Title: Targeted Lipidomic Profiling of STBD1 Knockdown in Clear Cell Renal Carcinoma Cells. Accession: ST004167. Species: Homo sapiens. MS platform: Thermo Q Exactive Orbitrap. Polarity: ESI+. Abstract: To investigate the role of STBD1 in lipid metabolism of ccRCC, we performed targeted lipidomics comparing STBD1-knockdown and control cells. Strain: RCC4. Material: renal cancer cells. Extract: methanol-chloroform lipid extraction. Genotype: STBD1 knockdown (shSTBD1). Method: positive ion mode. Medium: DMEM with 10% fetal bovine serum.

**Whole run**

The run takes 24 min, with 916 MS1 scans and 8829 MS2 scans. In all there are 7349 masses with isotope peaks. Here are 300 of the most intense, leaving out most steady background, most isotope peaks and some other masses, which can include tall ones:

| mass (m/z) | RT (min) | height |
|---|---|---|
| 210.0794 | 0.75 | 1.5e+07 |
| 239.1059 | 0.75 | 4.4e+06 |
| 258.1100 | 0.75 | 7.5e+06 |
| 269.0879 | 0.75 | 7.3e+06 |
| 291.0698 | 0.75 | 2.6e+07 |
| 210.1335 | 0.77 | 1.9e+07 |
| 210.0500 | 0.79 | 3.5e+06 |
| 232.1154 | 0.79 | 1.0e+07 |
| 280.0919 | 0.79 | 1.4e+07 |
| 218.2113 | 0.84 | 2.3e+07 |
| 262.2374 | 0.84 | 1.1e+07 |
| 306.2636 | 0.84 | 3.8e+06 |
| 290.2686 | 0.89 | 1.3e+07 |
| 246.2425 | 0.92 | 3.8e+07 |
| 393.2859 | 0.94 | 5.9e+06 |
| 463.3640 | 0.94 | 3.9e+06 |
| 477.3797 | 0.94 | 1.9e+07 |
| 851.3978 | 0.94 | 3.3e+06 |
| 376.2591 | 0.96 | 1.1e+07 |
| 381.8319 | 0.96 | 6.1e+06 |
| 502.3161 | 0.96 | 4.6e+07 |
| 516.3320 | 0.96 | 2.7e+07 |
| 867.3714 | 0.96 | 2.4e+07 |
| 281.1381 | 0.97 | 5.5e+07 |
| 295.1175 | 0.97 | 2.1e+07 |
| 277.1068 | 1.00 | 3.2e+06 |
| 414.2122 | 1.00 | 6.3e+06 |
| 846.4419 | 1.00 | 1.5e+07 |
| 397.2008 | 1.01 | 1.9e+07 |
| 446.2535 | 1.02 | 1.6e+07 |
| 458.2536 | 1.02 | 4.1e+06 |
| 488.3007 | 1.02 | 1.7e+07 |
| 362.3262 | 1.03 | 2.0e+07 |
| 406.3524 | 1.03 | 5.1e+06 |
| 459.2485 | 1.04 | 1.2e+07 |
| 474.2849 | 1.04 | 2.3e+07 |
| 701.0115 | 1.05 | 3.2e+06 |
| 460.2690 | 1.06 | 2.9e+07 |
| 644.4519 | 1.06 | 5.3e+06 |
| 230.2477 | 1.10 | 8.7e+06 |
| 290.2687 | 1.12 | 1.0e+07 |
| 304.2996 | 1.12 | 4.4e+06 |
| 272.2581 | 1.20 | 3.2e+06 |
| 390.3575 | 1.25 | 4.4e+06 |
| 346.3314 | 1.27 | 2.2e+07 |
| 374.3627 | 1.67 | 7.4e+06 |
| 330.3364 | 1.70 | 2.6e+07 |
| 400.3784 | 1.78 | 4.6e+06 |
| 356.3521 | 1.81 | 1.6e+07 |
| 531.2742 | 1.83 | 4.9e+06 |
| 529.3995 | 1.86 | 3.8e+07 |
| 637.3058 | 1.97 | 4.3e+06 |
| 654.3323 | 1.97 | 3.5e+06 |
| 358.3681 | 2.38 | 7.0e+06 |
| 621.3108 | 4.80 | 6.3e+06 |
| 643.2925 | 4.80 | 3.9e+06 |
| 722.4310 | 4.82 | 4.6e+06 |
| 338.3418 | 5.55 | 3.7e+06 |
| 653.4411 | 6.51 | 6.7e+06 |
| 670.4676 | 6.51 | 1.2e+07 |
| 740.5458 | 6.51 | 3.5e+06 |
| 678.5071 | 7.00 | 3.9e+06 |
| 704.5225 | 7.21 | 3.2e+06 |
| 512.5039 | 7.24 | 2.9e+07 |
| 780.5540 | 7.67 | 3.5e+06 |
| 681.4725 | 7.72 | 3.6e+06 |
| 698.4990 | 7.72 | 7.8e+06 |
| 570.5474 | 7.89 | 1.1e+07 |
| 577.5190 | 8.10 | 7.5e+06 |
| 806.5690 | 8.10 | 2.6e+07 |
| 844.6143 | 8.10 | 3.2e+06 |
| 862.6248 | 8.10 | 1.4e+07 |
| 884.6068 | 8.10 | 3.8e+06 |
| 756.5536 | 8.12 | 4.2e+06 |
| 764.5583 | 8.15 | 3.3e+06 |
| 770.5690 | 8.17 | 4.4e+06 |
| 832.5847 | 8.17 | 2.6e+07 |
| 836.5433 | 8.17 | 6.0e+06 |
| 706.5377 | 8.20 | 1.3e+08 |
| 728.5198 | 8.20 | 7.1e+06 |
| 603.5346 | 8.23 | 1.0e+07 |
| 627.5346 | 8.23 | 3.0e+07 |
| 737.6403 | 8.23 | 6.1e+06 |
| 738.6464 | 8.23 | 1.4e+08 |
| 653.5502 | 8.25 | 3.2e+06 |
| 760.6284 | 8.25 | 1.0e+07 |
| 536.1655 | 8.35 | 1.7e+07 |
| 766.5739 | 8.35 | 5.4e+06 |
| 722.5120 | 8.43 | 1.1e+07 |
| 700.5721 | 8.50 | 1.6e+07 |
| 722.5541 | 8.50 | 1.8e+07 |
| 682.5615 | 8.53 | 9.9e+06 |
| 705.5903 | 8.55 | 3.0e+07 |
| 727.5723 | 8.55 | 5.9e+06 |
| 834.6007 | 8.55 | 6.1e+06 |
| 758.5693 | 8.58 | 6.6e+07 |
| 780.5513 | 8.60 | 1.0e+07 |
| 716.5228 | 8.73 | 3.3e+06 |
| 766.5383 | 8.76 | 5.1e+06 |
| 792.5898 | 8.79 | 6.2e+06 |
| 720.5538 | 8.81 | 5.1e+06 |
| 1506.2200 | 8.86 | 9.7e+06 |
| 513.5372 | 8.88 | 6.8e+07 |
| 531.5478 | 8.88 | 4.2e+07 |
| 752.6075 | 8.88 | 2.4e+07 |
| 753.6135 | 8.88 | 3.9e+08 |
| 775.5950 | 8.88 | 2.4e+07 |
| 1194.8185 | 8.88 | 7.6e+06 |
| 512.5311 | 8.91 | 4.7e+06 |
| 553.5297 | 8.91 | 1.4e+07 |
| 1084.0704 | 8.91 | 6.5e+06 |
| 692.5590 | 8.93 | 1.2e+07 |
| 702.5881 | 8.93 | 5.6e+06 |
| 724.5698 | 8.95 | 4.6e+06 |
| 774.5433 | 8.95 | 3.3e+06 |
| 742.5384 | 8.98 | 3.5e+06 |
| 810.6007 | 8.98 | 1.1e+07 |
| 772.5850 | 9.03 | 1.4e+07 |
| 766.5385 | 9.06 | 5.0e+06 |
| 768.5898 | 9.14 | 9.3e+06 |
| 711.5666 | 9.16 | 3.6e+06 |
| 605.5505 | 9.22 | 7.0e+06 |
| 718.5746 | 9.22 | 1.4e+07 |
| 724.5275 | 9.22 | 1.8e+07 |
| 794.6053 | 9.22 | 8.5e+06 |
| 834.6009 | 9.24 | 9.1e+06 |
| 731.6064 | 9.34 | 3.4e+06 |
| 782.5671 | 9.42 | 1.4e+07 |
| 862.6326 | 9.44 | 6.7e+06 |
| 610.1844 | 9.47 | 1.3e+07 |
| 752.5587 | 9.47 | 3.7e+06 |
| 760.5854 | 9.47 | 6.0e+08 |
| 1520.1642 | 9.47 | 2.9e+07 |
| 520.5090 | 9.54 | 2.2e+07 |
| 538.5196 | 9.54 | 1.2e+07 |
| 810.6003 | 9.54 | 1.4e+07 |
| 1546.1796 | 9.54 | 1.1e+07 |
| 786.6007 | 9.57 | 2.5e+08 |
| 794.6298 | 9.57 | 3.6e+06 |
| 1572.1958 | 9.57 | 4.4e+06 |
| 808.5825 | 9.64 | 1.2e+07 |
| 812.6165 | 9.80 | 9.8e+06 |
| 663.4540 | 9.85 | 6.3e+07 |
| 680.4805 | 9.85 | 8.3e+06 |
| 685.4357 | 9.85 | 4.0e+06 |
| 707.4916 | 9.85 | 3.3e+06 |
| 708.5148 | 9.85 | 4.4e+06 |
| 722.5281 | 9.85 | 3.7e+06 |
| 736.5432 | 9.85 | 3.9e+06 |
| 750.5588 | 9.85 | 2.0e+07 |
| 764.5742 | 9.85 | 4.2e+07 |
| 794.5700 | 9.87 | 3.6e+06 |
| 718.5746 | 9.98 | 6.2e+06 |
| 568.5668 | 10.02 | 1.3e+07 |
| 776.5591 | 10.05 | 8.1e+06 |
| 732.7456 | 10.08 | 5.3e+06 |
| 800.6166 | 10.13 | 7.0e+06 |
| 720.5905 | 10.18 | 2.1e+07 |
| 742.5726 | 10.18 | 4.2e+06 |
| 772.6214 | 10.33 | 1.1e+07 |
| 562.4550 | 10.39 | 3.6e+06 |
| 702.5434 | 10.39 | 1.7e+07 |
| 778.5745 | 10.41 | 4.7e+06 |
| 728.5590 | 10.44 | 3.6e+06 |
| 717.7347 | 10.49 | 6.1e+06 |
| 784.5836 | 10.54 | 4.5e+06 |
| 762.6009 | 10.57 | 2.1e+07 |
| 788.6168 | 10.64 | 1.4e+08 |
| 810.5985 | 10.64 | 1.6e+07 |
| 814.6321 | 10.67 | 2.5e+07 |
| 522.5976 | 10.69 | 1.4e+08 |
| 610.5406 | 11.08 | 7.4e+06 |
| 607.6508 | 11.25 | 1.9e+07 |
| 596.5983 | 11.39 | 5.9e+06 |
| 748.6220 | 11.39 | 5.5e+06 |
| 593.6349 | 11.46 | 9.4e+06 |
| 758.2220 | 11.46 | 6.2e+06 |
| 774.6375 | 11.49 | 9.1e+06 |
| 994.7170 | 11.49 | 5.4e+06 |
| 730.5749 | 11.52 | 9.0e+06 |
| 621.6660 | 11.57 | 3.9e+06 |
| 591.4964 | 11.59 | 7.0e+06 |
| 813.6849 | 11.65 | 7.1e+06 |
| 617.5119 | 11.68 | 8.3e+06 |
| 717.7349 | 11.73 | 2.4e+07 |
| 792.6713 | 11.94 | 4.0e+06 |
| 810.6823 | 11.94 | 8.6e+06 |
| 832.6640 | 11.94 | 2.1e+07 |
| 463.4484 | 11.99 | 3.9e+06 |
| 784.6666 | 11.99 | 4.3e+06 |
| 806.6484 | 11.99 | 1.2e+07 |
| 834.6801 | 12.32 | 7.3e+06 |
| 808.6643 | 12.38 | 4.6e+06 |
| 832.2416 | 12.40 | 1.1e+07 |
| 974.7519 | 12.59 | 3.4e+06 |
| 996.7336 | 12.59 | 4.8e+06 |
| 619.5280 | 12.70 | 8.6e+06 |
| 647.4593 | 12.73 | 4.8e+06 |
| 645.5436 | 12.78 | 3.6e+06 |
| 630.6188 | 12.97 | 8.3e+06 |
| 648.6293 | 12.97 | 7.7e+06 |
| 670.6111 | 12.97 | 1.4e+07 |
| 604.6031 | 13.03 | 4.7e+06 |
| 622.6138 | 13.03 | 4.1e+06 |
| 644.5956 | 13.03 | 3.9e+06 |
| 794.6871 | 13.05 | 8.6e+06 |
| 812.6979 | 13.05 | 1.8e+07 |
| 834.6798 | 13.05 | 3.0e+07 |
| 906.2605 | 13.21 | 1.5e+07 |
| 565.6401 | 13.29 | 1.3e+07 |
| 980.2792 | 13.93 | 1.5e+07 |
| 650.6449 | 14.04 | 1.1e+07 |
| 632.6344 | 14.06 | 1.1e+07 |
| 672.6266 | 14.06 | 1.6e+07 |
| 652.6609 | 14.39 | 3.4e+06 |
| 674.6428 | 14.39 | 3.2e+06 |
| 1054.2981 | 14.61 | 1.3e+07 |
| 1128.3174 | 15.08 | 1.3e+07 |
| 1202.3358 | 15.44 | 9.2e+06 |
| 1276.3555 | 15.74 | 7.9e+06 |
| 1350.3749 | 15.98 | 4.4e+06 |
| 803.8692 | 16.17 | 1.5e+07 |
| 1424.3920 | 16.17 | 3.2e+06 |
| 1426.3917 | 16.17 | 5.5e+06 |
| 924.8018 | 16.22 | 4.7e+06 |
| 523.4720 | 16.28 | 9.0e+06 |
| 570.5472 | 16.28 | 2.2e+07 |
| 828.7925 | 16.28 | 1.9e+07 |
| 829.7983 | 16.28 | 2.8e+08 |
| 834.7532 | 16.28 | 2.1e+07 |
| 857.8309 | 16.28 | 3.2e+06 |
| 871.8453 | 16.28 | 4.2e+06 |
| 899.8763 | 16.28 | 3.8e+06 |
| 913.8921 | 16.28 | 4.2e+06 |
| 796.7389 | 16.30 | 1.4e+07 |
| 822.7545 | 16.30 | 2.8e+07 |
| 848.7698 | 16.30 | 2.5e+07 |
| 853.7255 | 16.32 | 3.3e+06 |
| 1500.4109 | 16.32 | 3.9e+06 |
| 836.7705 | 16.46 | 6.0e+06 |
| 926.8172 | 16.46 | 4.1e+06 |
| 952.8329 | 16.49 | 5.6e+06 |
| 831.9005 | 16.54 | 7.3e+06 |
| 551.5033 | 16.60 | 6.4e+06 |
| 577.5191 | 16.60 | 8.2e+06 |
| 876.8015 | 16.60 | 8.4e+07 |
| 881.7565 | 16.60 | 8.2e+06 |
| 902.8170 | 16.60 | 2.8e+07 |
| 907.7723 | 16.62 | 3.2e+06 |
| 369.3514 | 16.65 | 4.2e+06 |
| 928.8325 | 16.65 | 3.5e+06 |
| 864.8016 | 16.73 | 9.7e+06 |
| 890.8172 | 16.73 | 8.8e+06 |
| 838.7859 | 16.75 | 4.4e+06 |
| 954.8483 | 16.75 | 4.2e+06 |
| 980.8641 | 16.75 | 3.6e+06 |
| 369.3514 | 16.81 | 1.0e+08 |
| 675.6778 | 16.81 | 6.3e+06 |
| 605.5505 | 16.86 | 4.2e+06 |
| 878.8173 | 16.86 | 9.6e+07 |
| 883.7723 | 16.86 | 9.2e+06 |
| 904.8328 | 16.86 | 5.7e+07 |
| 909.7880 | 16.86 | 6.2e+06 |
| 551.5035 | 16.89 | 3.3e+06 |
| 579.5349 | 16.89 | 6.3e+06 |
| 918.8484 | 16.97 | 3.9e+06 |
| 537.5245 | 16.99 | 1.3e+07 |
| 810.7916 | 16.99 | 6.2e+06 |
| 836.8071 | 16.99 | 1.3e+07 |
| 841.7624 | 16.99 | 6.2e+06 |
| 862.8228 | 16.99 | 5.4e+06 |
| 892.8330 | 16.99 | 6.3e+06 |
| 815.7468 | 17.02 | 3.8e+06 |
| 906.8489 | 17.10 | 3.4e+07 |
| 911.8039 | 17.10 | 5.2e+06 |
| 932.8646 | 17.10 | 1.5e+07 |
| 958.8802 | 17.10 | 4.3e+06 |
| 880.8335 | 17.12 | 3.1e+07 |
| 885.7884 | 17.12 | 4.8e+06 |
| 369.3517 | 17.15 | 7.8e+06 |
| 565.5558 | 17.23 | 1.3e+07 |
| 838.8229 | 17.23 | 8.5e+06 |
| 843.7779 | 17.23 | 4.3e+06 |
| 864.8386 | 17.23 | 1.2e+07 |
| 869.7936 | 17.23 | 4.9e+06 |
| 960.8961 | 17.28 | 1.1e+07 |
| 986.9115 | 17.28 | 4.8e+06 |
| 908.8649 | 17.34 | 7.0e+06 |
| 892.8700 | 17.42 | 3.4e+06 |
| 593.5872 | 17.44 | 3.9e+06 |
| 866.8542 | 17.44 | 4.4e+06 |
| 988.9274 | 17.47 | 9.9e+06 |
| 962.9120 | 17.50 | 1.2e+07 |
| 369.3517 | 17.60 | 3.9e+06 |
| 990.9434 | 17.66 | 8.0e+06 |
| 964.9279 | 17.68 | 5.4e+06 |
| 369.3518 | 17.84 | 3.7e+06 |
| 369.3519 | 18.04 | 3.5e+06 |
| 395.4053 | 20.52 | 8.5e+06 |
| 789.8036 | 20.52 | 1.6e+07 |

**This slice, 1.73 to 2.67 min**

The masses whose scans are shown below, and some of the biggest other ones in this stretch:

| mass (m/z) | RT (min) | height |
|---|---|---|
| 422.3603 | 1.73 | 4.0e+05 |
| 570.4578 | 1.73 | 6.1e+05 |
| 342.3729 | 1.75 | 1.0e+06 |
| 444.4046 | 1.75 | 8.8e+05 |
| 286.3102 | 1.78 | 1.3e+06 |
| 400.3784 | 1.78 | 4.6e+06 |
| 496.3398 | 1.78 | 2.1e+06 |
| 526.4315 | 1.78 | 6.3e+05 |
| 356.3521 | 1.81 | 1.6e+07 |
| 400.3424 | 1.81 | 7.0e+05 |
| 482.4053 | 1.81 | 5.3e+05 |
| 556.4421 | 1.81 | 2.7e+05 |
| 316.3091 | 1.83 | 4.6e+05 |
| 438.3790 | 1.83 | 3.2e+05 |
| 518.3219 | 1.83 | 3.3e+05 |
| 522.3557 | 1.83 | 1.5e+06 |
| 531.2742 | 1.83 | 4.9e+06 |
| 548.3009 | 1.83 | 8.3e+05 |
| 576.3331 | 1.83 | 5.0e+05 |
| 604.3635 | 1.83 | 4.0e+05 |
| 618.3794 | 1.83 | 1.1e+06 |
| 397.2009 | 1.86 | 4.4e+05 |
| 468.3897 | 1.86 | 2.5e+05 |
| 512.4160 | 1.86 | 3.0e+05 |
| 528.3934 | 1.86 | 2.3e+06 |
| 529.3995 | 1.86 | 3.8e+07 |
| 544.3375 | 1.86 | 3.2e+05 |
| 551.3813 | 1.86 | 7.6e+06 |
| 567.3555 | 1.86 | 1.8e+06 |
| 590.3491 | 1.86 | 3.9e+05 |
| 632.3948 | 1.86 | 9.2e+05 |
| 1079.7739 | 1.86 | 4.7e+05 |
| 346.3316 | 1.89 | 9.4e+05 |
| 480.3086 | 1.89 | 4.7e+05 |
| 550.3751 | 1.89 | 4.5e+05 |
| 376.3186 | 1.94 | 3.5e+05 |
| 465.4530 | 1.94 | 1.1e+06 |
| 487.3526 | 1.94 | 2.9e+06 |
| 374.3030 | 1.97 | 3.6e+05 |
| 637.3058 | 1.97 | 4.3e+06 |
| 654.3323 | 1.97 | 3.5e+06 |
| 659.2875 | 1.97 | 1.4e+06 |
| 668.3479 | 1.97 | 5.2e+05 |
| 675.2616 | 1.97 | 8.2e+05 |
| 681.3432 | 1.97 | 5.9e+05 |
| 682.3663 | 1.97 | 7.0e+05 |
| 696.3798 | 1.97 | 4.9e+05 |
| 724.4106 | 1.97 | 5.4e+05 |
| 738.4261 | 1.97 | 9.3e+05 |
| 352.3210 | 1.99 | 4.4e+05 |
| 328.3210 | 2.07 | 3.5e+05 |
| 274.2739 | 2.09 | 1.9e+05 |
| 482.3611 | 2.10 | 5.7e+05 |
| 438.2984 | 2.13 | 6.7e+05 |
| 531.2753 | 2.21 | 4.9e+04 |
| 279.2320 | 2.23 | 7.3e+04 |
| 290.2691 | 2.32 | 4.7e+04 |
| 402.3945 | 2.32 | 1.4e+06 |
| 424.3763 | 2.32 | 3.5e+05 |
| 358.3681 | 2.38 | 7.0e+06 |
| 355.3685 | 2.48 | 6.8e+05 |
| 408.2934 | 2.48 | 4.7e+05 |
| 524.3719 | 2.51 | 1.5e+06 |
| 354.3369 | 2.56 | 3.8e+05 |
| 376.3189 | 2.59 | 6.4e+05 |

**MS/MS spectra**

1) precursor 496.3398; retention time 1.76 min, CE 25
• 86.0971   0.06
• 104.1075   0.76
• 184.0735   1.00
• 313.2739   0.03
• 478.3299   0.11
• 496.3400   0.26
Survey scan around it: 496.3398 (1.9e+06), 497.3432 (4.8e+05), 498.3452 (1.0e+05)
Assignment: [M+H]+ of LPC 16:0, C24H50NO7P (rule-based lipid annotation).
Peaks: m/z 496.3400 C24H51NO7P+ (precursor); m/z 184.0735 C5H15NO4P+; m/z 104.1075 C5H14NO+; m/z 86.0971 C5H12N+

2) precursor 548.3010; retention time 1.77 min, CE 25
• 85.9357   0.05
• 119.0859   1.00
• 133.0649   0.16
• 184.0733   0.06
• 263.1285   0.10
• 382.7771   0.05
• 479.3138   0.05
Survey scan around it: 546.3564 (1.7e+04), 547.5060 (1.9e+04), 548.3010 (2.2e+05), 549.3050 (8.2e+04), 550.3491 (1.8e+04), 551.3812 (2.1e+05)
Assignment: Ion formula probably C33H42NO6+. Confidence 0.57.
Peaks: m/z 263.1285 C15H19O4+; m/z 133.0649 C9H9O+; m/z 119.0859 C9H11+

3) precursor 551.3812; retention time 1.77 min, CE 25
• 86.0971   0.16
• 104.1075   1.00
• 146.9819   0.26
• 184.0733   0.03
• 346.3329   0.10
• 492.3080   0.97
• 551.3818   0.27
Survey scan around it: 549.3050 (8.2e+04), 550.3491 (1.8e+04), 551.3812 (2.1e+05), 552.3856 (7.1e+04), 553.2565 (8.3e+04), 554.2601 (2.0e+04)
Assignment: Small ions: 104.1075 C5H14NO+, 86.0971 C5H12N+. Commonly read as 104.1075 (choline), though other structures fit.

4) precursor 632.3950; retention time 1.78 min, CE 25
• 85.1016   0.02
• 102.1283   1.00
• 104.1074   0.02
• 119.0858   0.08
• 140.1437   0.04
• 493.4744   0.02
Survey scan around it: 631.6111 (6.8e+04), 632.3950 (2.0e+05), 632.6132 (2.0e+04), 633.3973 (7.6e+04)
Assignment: Candidate ion formulas, none certain: C39H54NO6+, score 0.85. If C39H54NO6+: assigned product ions: 140.1437 C9H18N+, 119.0858 C9H11+, 102.1283 C6H16N+.

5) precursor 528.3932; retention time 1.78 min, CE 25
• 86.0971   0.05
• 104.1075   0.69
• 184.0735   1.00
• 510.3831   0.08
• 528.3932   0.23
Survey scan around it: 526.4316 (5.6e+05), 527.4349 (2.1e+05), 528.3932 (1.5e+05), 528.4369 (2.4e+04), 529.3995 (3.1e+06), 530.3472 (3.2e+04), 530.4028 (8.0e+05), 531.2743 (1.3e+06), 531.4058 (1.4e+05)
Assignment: Small ions: 104.1075 C5H14NO+, 86.0971 C5H12N+. Commonly read as 104.1075 (choline), though other structures fit.

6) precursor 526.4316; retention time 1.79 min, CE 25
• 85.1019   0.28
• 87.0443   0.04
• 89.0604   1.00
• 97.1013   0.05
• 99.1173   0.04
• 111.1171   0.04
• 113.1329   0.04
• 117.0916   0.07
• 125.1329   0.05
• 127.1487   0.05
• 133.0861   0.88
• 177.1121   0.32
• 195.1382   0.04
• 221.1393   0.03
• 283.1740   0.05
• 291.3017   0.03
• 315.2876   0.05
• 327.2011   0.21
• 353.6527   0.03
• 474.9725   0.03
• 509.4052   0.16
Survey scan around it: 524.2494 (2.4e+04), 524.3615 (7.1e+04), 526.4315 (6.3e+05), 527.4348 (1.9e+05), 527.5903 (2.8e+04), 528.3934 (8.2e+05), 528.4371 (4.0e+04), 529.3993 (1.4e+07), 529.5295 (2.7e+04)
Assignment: Ion C27H60NO8+, likely [M+NH4]+ of C27H56O8; structure open. Confidence 0.96. Likely class: Organooxygen compounds.
Ranked candidates for C27H56O8 [M+NH4]+: CCCCCCCCCCCCCOCCOCCOCCOCCOCCOCCOCCO, p=0.19; CCCCCCCCCCCC(C)OCCOCCOCCOCCOCCOCCOCCO (in silico), p=0.10; none of these, p=0.71
Peaks: m/z 195.1382 C12H19O2+; m/z 127.1487 C9H19+; m/z 125.1329 C9H17+; m/z 117.0916 C6H13O2+; m/z 113.1329 C8H17+; m/z 111.1171 C8H15+; m/z 97.1013 C7H13+; m/z 87.0443 C4H7O2+; m/z 85.1019 C6H13+

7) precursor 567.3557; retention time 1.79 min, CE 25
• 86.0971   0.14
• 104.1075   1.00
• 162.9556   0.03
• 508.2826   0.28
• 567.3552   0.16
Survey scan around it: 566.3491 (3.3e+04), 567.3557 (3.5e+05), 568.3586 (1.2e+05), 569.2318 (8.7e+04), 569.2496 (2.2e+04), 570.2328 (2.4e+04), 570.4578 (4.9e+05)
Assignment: Small ions: 104.1075 C5H14NO+, 86.0971 C5H12N+. Commonly read as 104.1075 (choline), though other structures fit.

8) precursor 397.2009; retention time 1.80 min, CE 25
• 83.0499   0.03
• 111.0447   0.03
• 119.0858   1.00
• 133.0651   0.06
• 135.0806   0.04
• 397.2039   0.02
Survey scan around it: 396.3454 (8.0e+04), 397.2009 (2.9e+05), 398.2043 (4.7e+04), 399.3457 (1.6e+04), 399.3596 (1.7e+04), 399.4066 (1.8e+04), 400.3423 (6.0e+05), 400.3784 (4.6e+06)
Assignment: Composition C24H29O5+; not identified further. Confidence 0.96.
Peaks: m/z 397.2039 C24H29O5+ (precursor); m/z 133.0651 C9H9O+; m/z 119.0858 C9H11+

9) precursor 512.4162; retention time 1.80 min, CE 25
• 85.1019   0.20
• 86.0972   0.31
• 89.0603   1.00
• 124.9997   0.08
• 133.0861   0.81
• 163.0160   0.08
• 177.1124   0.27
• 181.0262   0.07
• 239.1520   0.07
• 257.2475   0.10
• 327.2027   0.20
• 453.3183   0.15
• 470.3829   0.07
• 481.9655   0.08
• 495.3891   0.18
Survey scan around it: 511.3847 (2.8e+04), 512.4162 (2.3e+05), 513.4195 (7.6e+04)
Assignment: Composition C26H58NO8+; not identified further. Confidence 0.99. Likely class: Organooxygen compounds.
Peaks: m/z 327.2027 C14H31O8+; m/z 177.1124 C8H17O4+; m/z 133.0861 C6H13O3+; m/z 89.0603 C4H9O2+; m/z 85.1019 C6H13+

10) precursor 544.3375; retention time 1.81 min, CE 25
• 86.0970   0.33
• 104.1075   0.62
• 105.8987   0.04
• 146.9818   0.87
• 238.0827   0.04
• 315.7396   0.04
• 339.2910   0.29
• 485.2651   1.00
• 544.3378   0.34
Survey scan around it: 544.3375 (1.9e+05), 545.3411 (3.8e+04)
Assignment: [M+Na]+ of LPC 18:1, C26H52NO7P; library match, given at the level the spectrum supports. Double-bond position and branching are not determined.
Peaks: m/z 544.3378 C26H52NNaO7P+ (precursor); m/z 485.2651 C23H43NaO7P+ loss of C3H9N; m/z 339.2910 C21H39O3+; m/z 146.9818 C2H5NaO4P+; m/z 104.1075 C5H14NO+; m/z 86.0970 C5H12N+

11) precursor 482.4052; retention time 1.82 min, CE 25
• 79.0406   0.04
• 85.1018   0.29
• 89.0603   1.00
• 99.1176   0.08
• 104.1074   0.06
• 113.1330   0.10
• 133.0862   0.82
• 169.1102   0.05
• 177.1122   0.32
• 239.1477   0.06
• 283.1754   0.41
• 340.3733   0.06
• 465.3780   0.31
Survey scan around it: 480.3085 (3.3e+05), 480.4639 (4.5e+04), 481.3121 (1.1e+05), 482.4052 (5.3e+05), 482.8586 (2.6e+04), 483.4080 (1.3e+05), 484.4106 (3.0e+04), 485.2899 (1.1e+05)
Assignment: Ion C25H56NO7+, likely [M+NH4]+ of C25H52O7; structure open. Confidence 0.97. Likely class: Organooxygen compounds.
Peaks: m/z 113.1330 C8H17+; m/z 99.1176 C7H15+; m/z 85.1018 C6H13+

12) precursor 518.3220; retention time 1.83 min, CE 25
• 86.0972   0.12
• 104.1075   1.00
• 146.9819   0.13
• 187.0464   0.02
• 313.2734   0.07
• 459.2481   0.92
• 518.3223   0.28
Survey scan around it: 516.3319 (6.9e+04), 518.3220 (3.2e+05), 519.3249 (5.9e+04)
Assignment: Appears at about the same time as scan 1, and the two masses fit one molecule, C24H50NO7P, as [M+H]+ there and [M+Na]+ here. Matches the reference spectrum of LPC 16:0: C24H50NO7P, ion [M+Na]+.
Peaks: m/z 518.3223 C24H50NNaO7P+ (precursor); m/z 146.9819 C2H5NaO4P+; m/z 104.1075 C5H14NO+; m/z 86.0972 C5H12N+

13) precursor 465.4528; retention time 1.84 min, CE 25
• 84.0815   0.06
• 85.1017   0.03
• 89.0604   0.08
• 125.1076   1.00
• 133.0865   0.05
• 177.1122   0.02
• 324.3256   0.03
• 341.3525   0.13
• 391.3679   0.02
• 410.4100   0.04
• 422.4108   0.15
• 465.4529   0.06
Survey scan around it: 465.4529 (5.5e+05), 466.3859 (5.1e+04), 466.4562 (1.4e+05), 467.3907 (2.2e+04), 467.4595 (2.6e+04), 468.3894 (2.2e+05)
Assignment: Small ions: 125.1076 C7H13N2+, 89.0604 C4H9O2+, 84.0815 C5H10N+. Candidate ion formulas, none certain: C28H57N4O+, score 0.47.

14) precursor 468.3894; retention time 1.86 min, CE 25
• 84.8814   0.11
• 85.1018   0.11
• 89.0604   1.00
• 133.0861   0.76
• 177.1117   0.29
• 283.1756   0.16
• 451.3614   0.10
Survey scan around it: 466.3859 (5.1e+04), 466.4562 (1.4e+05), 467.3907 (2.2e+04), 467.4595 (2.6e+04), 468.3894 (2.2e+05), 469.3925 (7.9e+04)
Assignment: Ion C24H54NO7+, likely [M+NH4]+ of C24H50O7; structure open. Confidence 0.83. Likely class: Organooxygen compounds.
Ranked candidates for C24H50O7 [M+NH4]+: Hexaethylene glycol monododecyl ether, CCCCCCCCCCCCOCCOCCOCCOCCOCCOCCO, p=0.32; CCCCCCCCCCC(C)OCCOCCOCCOCCOCCOCCO (in silico), p=0.05; none of these, p=0.63
Peaks: m/z 283.1756 C12H27O7+; m/z 85.1018 C6H13+

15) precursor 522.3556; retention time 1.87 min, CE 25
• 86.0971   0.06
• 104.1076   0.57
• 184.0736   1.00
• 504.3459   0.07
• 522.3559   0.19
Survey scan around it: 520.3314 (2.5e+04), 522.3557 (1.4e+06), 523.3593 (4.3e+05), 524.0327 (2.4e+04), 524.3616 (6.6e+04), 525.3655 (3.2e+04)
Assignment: Elutes with scan 10, and together they fit one molecule, C26H52NO7P, as [M+Na]+ there and [M+H]+ here. LPC 18:1, C26H52NO7P, [M+H]+; lysophosphatidylcholine by its class-specific fragments.
Peaks: m/z 522.3559 C26H53NO7P+ (precursor); m/z 504.3459 C26H51NO6P+ loss of H2O; m/z 184.0736 C5H15NO4P+; m/z 104.1076 C5H14NO+; m/z 86.0971 C5H12N+

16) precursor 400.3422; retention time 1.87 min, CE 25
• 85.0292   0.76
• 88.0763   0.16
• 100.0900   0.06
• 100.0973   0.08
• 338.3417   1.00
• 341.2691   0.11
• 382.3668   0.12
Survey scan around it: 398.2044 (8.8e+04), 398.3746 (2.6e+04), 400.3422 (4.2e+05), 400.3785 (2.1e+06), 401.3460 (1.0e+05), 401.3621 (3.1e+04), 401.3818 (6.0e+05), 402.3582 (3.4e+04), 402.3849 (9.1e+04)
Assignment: Composition C23H46NO4+; not identified further. The spectrum may be mixed.

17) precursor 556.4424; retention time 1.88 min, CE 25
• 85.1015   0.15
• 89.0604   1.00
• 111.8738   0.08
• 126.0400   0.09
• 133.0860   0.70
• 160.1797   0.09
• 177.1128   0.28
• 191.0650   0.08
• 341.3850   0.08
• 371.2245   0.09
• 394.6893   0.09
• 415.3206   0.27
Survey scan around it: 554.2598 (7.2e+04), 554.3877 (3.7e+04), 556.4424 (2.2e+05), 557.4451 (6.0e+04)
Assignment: [M+NH4]+ of C28H58O9; probably Octaethylene glycol monododecyl ether, CCCCCCCCCCCCOCCOCCOCCOCCOCCOCCOCCOCCO or a near isomer. Confidence 0.72. Likely class: Organooxygen compounds.
Peaks: m/z 177.1128 C8H17O4+; m/z 133.0860 C6H13O3+; m/z 89.0604 C4H9O2+; m/z 85.1015 C6H13+

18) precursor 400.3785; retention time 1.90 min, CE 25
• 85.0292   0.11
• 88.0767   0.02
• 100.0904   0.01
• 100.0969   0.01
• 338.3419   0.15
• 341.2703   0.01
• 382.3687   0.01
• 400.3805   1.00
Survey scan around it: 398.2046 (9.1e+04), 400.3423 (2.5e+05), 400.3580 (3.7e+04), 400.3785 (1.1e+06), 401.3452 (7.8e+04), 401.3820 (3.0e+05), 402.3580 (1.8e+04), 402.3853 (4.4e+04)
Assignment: Composition C24H50NO3+; not identified further.

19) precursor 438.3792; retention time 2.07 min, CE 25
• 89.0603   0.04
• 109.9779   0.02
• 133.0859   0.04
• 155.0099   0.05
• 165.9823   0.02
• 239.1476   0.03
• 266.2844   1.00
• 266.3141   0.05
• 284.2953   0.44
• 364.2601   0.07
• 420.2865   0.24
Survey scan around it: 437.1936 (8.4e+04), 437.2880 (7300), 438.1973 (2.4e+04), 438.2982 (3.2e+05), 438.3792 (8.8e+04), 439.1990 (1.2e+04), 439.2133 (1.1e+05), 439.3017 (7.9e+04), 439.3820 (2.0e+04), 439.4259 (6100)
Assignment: Ion formula probably C23H52NO6+. A better scan would help confirm this. Much of the strong signal is not assigned to this ion. The spectrum may be mixed.

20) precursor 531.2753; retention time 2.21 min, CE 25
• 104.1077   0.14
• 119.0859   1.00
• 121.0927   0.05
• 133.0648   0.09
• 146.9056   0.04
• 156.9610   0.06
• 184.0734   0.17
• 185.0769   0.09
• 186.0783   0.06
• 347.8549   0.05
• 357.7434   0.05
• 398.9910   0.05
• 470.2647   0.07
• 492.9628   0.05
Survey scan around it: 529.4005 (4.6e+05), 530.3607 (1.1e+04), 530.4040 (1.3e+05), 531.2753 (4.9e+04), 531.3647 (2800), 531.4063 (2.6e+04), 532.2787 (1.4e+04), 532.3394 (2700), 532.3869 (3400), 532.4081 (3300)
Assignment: Small ions: 119.0859 C9H11+, 104.1077 C5H14NO+.

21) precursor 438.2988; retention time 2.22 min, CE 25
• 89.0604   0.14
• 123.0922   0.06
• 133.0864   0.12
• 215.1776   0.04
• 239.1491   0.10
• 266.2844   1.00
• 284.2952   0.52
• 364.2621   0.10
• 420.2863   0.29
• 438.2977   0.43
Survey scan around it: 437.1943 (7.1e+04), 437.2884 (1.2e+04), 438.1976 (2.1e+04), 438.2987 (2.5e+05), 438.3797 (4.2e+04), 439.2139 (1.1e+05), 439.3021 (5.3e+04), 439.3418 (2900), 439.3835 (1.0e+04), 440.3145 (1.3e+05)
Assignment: Composition C21H45NO6P+; not identified further.

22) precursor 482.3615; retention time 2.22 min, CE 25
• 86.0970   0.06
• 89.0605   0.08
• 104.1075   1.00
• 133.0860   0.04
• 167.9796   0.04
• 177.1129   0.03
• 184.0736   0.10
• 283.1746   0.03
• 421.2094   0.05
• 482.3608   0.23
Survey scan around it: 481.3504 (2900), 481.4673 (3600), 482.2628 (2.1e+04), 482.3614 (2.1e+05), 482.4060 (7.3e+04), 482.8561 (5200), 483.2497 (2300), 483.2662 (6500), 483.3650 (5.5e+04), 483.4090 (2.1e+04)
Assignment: A weak lead: LPC O-16:0, C24H52NO6P, [M+H]+. Confidence 0.67.
Peaks: m/z 482.3608 C24H53NO6P+ (precursor); m/z 184.0736 C5H15NO4P+; m/z 104.1075 C5H14NO+; m/z 86.0970 C5H12N+

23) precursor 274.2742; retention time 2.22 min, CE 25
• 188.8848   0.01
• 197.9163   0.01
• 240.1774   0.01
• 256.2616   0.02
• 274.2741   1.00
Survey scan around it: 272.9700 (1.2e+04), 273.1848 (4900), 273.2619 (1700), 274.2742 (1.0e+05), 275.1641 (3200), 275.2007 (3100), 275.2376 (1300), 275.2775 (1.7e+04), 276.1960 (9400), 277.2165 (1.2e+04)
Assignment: Ion formula probably C16H36NO2+.

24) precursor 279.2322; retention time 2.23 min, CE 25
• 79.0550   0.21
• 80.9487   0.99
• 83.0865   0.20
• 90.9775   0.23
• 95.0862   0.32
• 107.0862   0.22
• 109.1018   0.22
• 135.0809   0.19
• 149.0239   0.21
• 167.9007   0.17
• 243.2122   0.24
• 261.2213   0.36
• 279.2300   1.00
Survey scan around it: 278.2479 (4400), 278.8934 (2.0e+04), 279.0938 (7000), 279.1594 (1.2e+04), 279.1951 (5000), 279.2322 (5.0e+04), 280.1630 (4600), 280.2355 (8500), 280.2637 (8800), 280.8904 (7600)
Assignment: Losses from the precursor: 2 H2O to 243.2122. Small ions: 135.0809 C9H11O+, 109.1018 C8H13+, 107.0862 C8H11+, 95.0862 C7H11+, 79.0550 C6H7+.

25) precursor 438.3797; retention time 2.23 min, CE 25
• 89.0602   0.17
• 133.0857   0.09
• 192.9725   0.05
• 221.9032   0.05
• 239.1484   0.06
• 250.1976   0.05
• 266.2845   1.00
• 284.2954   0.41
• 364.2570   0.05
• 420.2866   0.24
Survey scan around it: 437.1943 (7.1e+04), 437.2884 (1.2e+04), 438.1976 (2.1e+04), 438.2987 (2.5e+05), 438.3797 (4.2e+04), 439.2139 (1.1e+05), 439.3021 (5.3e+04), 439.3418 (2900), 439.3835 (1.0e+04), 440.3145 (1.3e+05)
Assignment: Ion formula probably C23H52NO6+. A better scan would help confirm this. Much of the strong signal is not assigned to this ion. The spectrum may be mixed.

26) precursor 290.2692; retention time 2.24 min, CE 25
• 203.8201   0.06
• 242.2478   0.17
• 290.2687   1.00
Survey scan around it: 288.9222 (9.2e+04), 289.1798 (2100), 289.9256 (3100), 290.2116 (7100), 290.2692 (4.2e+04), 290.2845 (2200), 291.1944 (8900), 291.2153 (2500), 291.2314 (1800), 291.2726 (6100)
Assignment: Ion formula probably C16H36NO3+. A better scan would help confirm this.

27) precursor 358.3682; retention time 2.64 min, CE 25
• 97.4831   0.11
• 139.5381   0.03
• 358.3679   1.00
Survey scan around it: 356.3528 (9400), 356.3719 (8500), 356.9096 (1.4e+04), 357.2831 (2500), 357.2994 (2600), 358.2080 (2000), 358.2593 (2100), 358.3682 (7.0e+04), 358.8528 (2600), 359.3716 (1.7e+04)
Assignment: Composition C22H48NO2+; not identified further. A better scan would help confirm this.

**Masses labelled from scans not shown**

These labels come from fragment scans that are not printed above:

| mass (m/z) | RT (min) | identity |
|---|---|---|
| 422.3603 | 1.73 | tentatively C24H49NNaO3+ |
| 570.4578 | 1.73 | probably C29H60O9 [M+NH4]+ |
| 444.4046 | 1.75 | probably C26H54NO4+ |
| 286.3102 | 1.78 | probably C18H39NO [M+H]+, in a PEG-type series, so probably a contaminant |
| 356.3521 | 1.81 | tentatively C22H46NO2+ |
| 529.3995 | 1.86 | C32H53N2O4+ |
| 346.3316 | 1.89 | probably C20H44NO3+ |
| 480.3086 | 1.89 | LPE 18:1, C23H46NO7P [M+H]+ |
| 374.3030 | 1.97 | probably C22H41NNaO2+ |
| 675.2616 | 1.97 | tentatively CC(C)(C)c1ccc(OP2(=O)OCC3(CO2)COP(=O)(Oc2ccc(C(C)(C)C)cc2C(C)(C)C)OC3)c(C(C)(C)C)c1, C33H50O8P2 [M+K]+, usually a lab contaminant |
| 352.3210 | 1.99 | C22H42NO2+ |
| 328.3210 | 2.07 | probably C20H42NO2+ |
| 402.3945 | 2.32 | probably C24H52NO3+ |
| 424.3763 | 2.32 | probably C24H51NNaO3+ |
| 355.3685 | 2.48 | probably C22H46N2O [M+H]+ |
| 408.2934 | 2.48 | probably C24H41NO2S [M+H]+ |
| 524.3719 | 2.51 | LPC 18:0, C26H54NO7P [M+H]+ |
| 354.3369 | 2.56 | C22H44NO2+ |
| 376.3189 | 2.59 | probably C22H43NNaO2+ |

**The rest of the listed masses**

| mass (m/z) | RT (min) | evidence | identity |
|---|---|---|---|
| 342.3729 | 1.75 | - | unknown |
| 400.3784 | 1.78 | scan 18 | probably C24H50NO3+ |
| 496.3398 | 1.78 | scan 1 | LPC 16:0, C24H50NO7P [M+H]+ |
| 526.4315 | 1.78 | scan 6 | probably C27H56O8 [M+NH4]+ |
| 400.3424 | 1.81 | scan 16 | probably C23H46NO4+ (the spectrum may be mixed) |
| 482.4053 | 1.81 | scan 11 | probably C25H52O7 [M+NH4]+ |
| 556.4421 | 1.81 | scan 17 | likely Octaethylene glycol monododecyl ether or an isomer, C28H58O9 [M+NH4]+, usually a lab contaminant |
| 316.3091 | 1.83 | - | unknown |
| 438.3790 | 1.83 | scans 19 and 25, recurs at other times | tentatively C23H52NO6+ (the spectrum may be mixed) (perhaps background, or a peak's tail) |
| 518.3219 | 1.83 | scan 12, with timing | probably [M+Na]+ of the molecule that gives 496.3398 (LPC 16:0) |
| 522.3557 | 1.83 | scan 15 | LPC 18:1, C26H52NO7P [M+H]+ |
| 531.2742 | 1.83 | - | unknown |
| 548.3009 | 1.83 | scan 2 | tentatively C33H42NO6+ |
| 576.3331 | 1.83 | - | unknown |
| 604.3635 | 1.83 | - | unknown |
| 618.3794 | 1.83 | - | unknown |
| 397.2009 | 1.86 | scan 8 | C24H29O5+ |
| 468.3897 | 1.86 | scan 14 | probably C24H50O7 [M+NH4]+ |
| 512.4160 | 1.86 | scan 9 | C26H58NO8+ |
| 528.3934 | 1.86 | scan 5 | unknown |
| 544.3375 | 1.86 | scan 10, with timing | probably [M+Na]+ of the molecule that gives 522.3557 (LPC 18:1) |
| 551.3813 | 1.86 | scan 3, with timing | probably [M+Na]+ of the molecule that gives 529.3995 (C32H52N2O4) |
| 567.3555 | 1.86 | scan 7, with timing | probably [M+K]+ of the molecule that gives 529.3995 (C32H52N2O4) |
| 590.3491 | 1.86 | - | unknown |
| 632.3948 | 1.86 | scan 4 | unknown |
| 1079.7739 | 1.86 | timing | probably [2M+Na]+ of the molecule that gives 529.3995 (C32H52N2O4) |
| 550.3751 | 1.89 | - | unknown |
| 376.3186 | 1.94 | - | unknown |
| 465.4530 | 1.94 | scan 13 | unknown |
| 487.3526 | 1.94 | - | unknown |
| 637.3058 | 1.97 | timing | probably [M+H]+ of the molecule that gives 675.2616 (C33H50O8P2), usually a lab contaminant |
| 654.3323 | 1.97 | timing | probably [M+NH4]+ of the molecule that gives 675.2616 (C33H50O8P2), usually a lab contaminant |
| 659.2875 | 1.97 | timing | probably [M+Na]+ of the molecule that gives 675.2616 (C33H50O8P2), usually a lab contaminant |
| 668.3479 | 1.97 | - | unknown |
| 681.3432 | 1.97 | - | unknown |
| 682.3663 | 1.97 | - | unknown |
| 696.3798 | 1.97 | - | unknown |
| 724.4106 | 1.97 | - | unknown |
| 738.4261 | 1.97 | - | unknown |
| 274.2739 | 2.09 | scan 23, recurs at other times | tentatively C16H36NO2+ (perhaps background, or a peak's tail) |
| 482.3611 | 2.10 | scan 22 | tentatively LPC O-16:0, C24H52NO6P [M+H]+ |
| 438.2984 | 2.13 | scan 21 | probably C21H45NO6P+ |
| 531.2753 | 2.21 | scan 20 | unknown |
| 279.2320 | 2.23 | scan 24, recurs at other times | unknown (perhaps background, or a peak's tail) |
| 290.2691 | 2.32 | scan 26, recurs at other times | tentatively C16H36NO3+ (perhaps background, or a peak's tail) |
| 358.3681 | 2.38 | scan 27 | probably C22H48NO2+ |

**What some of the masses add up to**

- At 1.78 min, 2 masses probably come from one molecule, LPC 16:0 (C24H50NO7P): 496.3398 [M+H]+ and 518.3219 [M+Na]+.
- At 1.83 min, 2 masses probably come from one molecule, LPC 18:1 (C26H52NO7P): 522.3557 [M+H]+ and 544.3375 [M+Na]+.
- At 1.86 min, 4 masses probably come from one molecule, C32H52N2O4: 529.3995 [M+H]+, 551.3813 [M+Na]+, 567.3555 [M+K]+ and 1079.7739 [2M+Na]+.
- At 1.97 min, 4 masses probably come from one molecule, tentatively CC(C)(C)c1ccc(OP2(=O)OCC3(CO2)COP(=O)(Oc2ccc(C(C)(C)C)cc2C(C)(C)C)OC3)c(C(C)(C)C)c1 (C33H50O8P2), usually a lab contaminant: 675.2616 [M+K]+, 637.3058 [M+H]+, 659.2875 [M+Na]+ and 654.3323 [M+NH4]+.